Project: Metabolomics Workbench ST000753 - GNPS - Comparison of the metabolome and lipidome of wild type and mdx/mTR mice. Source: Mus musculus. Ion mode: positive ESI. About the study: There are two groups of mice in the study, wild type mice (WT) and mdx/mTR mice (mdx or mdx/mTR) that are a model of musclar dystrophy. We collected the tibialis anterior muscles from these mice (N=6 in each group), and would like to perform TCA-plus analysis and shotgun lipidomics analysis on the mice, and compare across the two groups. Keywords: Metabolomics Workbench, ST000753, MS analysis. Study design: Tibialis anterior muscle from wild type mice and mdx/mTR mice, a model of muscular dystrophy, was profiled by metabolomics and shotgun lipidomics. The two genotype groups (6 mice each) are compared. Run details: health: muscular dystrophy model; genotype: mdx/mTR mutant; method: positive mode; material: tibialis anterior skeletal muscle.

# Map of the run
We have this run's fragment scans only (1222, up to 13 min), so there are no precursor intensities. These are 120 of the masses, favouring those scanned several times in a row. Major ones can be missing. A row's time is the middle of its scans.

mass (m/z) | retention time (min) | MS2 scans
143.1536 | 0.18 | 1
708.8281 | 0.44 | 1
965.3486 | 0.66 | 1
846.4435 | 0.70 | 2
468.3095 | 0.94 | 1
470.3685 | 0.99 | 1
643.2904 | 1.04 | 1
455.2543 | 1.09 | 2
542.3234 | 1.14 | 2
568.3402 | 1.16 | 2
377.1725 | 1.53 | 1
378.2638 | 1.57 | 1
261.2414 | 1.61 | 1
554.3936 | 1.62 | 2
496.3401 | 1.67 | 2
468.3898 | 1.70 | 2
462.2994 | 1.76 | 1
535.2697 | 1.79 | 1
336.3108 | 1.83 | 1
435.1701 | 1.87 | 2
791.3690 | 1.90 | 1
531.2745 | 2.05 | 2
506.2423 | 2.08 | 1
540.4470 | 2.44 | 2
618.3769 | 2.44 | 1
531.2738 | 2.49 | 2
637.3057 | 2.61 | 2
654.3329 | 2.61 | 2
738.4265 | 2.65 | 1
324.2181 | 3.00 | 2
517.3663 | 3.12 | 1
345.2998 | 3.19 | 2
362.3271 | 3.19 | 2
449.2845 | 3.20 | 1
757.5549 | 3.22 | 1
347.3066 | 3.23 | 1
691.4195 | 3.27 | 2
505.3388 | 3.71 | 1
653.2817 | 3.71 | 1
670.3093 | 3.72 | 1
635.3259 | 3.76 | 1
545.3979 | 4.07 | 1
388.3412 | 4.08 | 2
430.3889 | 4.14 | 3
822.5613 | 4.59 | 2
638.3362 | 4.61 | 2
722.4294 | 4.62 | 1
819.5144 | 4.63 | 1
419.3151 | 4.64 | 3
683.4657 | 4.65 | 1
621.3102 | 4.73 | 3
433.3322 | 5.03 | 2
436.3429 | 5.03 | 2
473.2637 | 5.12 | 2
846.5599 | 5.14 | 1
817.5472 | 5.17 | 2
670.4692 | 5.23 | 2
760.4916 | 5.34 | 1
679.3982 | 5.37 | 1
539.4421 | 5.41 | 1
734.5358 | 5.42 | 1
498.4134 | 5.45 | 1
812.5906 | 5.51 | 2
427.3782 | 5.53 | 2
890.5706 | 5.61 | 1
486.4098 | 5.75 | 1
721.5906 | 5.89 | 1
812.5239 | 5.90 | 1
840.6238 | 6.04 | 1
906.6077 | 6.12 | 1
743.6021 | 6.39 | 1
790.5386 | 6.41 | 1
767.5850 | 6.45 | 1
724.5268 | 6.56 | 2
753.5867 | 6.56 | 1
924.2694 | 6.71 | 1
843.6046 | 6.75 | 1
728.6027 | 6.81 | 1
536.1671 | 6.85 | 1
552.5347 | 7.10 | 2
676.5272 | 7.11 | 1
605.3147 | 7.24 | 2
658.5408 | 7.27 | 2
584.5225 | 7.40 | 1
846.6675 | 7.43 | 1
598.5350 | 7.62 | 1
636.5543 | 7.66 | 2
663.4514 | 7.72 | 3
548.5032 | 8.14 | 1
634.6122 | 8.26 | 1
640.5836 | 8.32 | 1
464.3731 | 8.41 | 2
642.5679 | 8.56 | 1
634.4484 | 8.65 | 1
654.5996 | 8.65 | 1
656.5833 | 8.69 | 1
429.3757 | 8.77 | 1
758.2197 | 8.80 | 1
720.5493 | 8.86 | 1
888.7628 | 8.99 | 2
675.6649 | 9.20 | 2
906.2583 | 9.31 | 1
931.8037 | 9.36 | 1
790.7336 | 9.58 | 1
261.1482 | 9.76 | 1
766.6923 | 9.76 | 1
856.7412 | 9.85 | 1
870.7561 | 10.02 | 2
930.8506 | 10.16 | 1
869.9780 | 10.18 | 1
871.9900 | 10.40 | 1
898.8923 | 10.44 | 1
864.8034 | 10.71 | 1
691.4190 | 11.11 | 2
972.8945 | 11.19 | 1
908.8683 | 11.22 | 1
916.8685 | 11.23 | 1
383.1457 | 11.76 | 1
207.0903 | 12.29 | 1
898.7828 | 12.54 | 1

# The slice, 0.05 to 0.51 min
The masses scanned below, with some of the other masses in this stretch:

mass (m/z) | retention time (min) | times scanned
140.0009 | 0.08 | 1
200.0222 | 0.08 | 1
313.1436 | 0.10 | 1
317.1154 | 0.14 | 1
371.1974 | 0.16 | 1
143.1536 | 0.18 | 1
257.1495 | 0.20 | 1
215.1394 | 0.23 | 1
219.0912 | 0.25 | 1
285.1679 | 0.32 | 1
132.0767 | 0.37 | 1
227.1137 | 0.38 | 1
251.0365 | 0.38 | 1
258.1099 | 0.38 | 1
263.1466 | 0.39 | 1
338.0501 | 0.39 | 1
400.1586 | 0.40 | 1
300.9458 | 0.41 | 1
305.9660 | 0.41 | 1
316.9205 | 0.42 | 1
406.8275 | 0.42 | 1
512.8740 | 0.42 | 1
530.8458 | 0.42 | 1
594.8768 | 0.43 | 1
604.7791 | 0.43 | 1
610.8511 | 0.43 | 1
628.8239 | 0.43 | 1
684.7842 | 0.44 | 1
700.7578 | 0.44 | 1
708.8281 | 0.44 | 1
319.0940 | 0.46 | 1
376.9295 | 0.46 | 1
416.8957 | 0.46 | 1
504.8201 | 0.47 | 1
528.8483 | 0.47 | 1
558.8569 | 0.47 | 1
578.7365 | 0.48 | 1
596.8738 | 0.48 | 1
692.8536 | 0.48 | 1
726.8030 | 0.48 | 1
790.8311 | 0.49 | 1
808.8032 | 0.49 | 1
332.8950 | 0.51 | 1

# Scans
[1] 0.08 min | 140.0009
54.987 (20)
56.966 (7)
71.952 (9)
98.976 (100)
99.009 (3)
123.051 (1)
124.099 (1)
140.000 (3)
Reads as inorganic or metal-containing ion. Estimated probability 0.80.

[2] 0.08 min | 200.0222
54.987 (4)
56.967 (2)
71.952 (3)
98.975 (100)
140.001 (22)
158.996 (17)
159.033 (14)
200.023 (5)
Reads as calcium adduct ion (CaC6H10NO4+). Estimated probability 0.80.

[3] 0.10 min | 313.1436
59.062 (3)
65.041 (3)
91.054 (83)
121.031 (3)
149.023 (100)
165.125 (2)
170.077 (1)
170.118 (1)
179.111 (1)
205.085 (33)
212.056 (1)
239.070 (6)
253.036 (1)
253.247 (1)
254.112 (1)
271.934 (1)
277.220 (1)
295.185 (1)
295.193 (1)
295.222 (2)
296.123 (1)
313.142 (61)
[M+H]+ of C19H20O4; probably Benzyl butyl phthalate, CCCCOC(=O)c1ccccc1C(=O)OCc1ccccc1 or a near isomer. Estimated probability 0.81. Class: Benzene and substituted derivatives.
Structure candidates for C19H20O4 [M+H]+, most likely first:
- Benzyl butyl phthalate, CCCCOC(=O)c1ccccc1C(=O)OCc1ccccc1 (0.45)
- not listed (0.55)
Fragment ions:
- 91.054: C7H7+
- 149.023: C8H5O3+
- 205.085: C12H13O3+
- 239.070: C15H11O3+
- 313.142: C19H21O4+ precursor

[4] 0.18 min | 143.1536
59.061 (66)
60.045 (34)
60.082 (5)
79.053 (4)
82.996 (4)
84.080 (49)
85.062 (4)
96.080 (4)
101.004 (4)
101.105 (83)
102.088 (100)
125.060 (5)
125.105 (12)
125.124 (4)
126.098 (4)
Precursor loses C3H9N to 84.080. Fragments with one fitting formula: 84.080 C5H10N+, 59.061 C2H7N2+. Formula: undetermined. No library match.

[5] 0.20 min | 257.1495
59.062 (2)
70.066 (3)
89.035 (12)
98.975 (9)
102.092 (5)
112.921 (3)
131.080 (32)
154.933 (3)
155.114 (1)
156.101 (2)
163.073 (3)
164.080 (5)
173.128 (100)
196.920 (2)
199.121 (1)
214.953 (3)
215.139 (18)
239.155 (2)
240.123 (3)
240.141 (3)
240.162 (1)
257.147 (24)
Ion C12H21N2O4+; neutral C12H20N2O4, RDBE 4; structure open.
Fragment ions:
- 89.035: C2H5N2O2+
- 102.092: C5H12NO+
- 131.080: C5H11N2O2+
- 173.128: C8H17N2O2+
- 215.139: C10H19N2O3+
- 257.147: C12H21N2O4+ precursor

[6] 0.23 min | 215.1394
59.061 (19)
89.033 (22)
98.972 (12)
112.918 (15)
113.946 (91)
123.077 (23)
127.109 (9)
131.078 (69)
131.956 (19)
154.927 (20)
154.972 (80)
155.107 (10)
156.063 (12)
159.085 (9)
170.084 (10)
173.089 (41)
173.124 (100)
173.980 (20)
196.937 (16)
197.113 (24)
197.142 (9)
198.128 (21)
Fragments with one fitting formula: 155.107 C9H15O2+, 59.061 C2H7N2+. Formula: undetermined. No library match.

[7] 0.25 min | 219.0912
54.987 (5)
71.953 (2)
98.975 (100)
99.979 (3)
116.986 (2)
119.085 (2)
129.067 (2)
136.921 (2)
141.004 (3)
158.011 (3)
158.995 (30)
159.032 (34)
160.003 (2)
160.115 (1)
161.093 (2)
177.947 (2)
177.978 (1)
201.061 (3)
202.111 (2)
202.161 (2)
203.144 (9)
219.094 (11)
Reads as metal adduct ion. Estimated probability 0.71.

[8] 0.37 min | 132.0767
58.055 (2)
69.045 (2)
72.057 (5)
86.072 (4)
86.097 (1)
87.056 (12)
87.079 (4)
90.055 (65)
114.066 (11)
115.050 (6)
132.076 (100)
[M+H]+, C4H9N3O2, CN(CC(=O)O)C(=N)N, Creatine [level 2].
Fragment ions:
- 69.045: C3H5N2+
- 87.056: C3H7N2O+
- 90.055: C3H8NO2+
- 114.066: C4H8N3O+
- 132.076: C4H10N3O2+ precursor

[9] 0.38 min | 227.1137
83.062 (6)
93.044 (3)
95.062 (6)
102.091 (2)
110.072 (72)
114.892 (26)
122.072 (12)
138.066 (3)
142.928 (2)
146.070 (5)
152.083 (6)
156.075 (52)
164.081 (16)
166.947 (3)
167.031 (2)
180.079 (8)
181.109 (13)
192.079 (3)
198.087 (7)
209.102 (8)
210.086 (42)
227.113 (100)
Neutral formula C9H14N4O3 ([M+H]+); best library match Carnosine, SMILES NCCC(=O)NC(Cc1c[nH]cn1)C(=O)O.
Fragment ions:
- 93.044: C5H5N2+
- 110.072: C5H8N3+ histidine immonium
- 122.072: C6H8N3+
- 138.066: C6H8N3O+
- 146.070: C8H8N3+
- 156.075: C6H10N3O2+
- 164.081: C8H10N3O+
- 181.109: C8H13N4O+
- 198.087: C8H12N3O3+
- 209.102: C9H13N4O2+
- 210.086: C9H12N3O3+
- 227.113: C9H15N4O3+ precursor

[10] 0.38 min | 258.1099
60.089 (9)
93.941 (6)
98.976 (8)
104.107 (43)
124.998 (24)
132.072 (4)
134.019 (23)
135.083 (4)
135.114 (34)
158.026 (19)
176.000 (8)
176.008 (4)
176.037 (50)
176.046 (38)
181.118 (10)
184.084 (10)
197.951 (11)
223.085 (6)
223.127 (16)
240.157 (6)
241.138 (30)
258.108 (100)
Best ion formula, uncertain: C8H21NO6P+.

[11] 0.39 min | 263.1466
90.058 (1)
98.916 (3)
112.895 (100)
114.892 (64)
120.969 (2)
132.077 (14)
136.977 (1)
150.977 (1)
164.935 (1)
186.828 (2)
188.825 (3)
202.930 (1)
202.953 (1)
Best ion formula, uncertain: C8H19N6O4+. Another ion of the same compound would help confirm this. Some main peaks are unassigned, so the spectrum may be mixed.

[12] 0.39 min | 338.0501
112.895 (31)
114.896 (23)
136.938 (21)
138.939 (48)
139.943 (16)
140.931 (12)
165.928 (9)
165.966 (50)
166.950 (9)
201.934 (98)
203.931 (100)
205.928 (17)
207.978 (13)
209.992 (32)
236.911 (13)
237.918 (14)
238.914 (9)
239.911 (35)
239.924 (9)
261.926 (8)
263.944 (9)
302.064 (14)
Reads as inorganic or metal-containing ion. This scan alone may not settle the call. Estimated probability 0.62.

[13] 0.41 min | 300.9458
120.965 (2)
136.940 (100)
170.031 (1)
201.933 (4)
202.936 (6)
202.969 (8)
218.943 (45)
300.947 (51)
Reads as inorganic or metal-containing ion. Estimated probability 0.80.

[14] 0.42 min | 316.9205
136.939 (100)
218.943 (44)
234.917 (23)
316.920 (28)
Reads as salt cluster ion (C4H9O8PNaK2+). Estimated probability 0.97.

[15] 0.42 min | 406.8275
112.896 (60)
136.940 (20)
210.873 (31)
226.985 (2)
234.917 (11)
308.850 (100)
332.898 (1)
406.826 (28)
Reads as inorganic or metal-containing ion. Estimated probability 0.80.

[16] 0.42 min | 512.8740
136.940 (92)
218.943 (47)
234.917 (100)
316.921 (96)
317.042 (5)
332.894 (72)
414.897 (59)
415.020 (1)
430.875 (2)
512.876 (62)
Reads as inorganic or metal-containing ion. Estimated probability 0.80.

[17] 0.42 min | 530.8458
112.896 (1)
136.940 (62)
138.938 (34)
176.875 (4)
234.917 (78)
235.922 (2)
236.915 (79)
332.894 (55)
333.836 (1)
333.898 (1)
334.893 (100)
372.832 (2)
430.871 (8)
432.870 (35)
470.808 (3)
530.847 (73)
Reads as inorganic or metal-containing ion. Estimated probability 0.80.

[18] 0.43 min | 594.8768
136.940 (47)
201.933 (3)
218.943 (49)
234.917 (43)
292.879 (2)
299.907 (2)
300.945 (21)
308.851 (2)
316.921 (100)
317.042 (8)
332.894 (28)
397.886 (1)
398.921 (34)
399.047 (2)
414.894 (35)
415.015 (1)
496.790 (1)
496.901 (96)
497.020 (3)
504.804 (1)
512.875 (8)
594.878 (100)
Reads as inorganic or metal-containing ion. Estimated probability 0.80.

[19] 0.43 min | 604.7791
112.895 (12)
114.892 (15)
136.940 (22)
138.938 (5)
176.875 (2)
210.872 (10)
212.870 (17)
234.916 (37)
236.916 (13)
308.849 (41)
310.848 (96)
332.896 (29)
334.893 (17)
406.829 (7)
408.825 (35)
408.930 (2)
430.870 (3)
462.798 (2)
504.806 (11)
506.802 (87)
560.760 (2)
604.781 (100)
Reads as inorganic or metal-containing ion. Estimated probability 0.80.

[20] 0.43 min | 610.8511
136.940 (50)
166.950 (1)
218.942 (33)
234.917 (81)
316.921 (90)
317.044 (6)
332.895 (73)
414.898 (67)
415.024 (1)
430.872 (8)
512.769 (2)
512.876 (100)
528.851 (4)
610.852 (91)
Reads as inorganic or metal-containing ion. Estimated probability 0.80.

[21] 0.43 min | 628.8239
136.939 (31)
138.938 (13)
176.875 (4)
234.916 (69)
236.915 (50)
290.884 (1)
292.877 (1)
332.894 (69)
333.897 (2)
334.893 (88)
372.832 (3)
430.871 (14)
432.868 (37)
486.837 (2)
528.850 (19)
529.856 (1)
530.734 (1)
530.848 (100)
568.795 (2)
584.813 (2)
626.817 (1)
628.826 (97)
Reads as inorganic or metal-containing ion. Estimated probability 0.80.

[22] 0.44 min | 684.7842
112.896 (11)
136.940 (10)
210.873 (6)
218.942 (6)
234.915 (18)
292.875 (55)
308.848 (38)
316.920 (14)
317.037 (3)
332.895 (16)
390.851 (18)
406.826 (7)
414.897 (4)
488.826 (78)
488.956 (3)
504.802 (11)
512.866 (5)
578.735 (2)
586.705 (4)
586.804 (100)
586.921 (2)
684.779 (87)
Reads as inorganic or metal-containing ion. Estimated probability 0.80.

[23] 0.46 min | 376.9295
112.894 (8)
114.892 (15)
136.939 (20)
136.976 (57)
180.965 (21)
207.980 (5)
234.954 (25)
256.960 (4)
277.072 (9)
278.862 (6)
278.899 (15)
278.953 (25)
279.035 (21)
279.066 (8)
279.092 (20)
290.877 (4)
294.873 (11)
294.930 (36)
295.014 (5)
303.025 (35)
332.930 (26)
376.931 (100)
Reads as inorganic or metal-containing ion. Estimated probability 0.80.

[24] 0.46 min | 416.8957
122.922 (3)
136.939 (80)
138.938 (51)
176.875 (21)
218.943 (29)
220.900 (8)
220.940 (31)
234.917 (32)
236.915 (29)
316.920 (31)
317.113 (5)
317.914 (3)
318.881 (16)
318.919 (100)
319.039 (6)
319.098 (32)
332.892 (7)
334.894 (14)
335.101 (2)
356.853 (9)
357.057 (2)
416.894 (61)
Reads as inorganic or metal-containing ion. Estimated probability 0.80.

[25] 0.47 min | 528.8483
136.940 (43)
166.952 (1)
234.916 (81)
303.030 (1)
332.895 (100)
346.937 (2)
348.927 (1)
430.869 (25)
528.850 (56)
Reads as inorganic or metal-containing ion. Estimated probability 0.80.

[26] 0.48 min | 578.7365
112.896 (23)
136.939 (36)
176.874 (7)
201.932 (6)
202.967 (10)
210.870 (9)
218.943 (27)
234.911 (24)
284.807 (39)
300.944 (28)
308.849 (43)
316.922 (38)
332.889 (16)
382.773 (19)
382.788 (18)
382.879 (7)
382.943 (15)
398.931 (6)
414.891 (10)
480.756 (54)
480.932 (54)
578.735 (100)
Reads as inorganic or metal-containing ion. Estimated probability 0.80.

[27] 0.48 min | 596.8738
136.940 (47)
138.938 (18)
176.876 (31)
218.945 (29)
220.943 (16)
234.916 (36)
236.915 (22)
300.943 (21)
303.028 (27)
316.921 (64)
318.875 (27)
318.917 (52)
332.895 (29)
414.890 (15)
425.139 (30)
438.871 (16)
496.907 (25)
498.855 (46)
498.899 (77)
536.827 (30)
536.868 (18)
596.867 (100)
Reads as inorganic or metal-containing ion. Estimated probability 0.80.

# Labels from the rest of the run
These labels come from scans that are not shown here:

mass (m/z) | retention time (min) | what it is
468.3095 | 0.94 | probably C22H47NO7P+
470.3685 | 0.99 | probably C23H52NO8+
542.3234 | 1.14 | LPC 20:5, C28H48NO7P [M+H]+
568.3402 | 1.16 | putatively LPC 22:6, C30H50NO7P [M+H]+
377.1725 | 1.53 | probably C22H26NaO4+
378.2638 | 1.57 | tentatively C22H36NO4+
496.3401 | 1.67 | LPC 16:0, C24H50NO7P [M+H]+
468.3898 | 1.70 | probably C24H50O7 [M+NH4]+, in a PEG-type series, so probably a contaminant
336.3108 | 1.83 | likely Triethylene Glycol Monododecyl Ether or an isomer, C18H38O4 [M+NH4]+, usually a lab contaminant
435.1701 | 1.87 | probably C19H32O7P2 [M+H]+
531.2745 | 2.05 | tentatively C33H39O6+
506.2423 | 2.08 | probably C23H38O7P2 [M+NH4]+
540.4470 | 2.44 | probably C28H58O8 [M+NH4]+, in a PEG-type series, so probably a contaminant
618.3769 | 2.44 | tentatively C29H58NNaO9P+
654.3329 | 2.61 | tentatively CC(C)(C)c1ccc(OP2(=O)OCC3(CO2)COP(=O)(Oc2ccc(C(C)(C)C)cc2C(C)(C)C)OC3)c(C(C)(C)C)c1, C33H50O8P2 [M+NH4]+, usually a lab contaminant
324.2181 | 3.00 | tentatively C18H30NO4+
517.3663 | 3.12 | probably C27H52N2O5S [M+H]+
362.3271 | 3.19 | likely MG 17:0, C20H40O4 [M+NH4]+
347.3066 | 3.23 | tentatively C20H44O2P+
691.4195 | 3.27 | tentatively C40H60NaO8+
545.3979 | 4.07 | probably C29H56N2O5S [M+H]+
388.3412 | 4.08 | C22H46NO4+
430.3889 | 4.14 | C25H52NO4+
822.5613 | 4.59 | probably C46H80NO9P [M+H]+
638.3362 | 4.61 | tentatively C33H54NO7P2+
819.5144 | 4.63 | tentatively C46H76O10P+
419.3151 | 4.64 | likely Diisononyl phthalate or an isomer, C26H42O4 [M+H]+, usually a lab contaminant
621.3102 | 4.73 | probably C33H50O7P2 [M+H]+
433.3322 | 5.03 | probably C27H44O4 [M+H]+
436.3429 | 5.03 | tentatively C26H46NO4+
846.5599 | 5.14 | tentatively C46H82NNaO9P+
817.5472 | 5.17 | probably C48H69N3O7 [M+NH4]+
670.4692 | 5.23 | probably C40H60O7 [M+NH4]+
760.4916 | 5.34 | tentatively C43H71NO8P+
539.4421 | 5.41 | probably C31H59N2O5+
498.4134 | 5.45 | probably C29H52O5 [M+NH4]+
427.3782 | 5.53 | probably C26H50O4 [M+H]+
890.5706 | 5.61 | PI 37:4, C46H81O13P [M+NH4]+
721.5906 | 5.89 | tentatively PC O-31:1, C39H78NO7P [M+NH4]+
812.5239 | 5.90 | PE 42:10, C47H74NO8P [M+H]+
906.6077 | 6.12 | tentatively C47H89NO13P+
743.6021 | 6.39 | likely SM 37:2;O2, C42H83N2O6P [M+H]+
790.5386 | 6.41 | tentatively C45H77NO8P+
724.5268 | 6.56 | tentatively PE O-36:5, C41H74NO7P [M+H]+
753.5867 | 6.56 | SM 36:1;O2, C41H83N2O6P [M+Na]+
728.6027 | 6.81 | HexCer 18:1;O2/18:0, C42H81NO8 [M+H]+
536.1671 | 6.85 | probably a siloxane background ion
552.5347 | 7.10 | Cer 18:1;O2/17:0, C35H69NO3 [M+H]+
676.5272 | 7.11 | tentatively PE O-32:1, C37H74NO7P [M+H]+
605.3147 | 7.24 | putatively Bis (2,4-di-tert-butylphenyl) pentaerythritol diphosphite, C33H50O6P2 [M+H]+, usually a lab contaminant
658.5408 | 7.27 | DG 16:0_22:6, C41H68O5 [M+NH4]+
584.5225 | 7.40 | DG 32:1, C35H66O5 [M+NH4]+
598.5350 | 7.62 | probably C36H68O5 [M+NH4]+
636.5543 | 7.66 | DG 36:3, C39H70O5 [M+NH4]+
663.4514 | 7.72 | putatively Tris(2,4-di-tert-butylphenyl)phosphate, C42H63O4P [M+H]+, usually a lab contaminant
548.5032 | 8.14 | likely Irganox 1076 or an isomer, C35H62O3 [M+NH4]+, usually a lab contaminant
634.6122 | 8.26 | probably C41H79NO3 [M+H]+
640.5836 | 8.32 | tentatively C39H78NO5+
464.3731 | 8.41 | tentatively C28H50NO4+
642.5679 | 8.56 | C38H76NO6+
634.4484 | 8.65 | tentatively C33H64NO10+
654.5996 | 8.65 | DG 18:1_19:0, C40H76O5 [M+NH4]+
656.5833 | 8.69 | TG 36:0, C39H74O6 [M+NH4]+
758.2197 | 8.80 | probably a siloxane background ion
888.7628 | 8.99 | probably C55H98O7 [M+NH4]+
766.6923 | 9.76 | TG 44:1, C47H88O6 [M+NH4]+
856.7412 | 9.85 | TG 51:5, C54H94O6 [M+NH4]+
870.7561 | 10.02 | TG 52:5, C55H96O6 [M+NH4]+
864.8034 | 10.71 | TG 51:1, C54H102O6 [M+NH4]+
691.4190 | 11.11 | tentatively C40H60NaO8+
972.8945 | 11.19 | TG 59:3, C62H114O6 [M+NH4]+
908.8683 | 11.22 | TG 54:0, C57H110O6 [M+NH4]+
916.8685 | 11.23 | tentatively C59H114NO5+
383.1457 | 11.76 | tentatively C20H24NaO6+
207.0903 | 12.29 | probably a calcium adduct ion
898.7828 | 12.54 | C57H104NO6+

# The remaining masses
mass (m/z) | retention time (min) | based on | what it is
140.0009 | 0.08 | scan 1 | probably an inorganic or metal-containing ion
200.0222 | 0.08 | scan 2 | probably a calcium adduct ion
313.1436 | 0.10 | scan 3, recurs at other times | likely Benzyl butyl phthalate or an isomer, C19H20O4 [M+H]+, usually a lab contaminant (perhaps background, or a peak's tail)
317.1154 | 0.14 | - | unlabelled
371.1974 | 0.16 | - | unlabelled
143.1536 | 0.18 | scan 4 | unlabelled
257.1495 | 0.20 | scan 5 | C12H21N2O4+
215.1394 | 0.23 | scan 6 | unlabelled
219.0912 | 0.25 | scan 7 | probably a metal adduct ion
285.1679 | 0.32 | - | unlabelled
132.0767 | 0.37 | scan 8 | putatively Creatine, C4H9N3O2 [M+H]+
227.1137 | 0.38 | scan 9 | putatively Carnosine, C9H14N4O3 [M+H]+
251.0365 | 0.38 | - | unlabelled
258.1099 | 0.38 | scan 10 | tentatively C8H21NO6P+
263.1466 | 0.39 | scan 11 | tentatively C8H19N6O4+ (the spectrum may be mixed)
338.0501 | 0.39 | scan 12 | probably an inorganic or metal-containing ion
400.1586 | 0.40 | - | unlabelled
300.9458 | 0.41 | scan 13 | probably an inorganic or metal-containing ion
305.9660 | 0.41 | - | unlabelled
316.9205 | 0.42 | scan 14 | probably a salt cluster ion
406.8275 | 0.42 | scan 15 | probably an inorganic or metal-containing ion
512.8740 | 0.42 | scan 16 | probably an inorganic or metal-containing ion
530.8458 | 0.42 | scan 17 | probably an inorganic or metal-containing ion
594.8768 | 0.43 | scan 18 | probably an inorganic or metal-containing ion
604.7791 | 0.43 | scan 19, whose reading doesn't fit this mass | unlabelled
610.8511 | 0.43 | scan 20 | probably an inorganic or metal-containing ion
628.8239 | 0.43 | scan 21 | probably an inorganic or metal-containing ion
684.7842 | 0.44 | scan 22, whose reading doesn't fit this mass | unlabelled
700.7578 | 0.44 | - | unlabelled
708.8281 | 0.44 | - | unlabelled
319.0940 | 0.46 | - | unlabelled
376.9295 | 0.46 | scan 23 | probably an inorganic or metal-containing ion
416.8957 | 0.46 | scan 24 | probably an inorganic or metal-containing ion
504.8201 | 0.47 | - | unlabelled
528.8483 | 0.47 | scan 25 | probably an inorganic or metal-containing ion
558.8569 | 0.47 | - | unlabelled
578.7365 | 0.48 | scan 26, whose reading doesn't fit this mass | unlabelled
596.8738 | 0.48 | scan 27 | probably an inorganic or metal-containing ion
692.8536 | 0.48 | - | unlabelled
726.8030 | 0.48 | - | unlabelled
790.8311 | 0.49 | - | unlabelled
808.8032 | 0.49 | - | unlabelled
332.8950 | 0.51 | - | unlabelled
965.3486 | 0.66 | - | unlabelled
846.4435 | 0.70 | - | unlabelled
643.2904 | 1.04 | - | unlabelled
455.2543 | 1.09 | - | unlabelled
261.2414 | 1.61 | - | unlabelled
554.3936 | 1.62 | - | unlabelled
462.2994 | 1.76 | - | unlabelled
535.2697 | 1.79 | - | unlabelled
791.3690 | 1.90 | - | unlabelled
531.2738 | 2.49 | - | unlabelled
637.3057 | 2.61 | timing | probably [M+H]+ of the molecule that gives 654.3329 (C33H50O8P2), usually a lab contaminant
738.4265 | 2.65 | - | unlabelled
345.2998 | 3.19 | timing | probably [M+H]+ of the molecule that gives 362.3271 (likely MG 17:0)
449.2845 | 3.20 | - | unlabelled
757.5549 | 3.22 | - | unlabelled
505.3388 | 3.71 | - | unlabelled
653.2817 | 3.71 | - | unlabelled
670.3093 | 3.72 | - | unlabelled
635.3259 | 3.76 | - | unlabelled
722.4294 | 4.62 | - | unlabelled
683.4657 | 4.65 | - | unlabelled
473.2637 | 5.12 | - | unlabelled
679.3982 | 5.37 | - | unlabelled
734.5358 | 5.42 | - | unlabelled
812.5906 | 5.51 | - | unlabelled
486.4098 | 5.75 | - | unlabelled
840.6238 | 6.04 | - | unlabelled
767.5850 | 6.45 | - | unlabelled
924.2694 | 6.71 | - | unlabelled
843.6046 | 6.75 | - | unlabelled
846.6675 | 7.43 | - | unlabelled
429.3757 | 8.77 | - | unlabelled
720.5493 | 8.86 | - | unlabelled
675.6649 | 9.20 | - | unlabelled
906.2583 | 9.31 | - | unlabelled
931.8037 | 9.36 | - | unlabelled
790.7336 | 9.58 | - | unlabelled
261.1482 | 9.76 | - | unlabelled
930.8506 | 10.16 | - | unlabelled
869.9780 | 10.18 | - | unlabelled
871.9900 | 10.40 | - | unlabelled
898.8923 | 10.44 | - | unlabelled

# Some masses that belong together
- At 2.61 min, 2 masses probably come from one molecule, tentatively CC(C)(C)c1ccc(OP2(=O)OCC3(CO2)COP(=O)(Oc2ccc(C(C)(C)C)cc2C(C)(C)C)OC3)c(C(C)(C)C)c1 (C33H50O8P2), usually a lab contaminant: 654.3329 [M+NH4]+ and 637.3057 [M+H]+.
- At 3.19 min, 2 masses probably come from one molecule, likely MG 17:0 (C20H40O4): 362.3271 [M+NH4]+ and 345.2998 [M+H]+.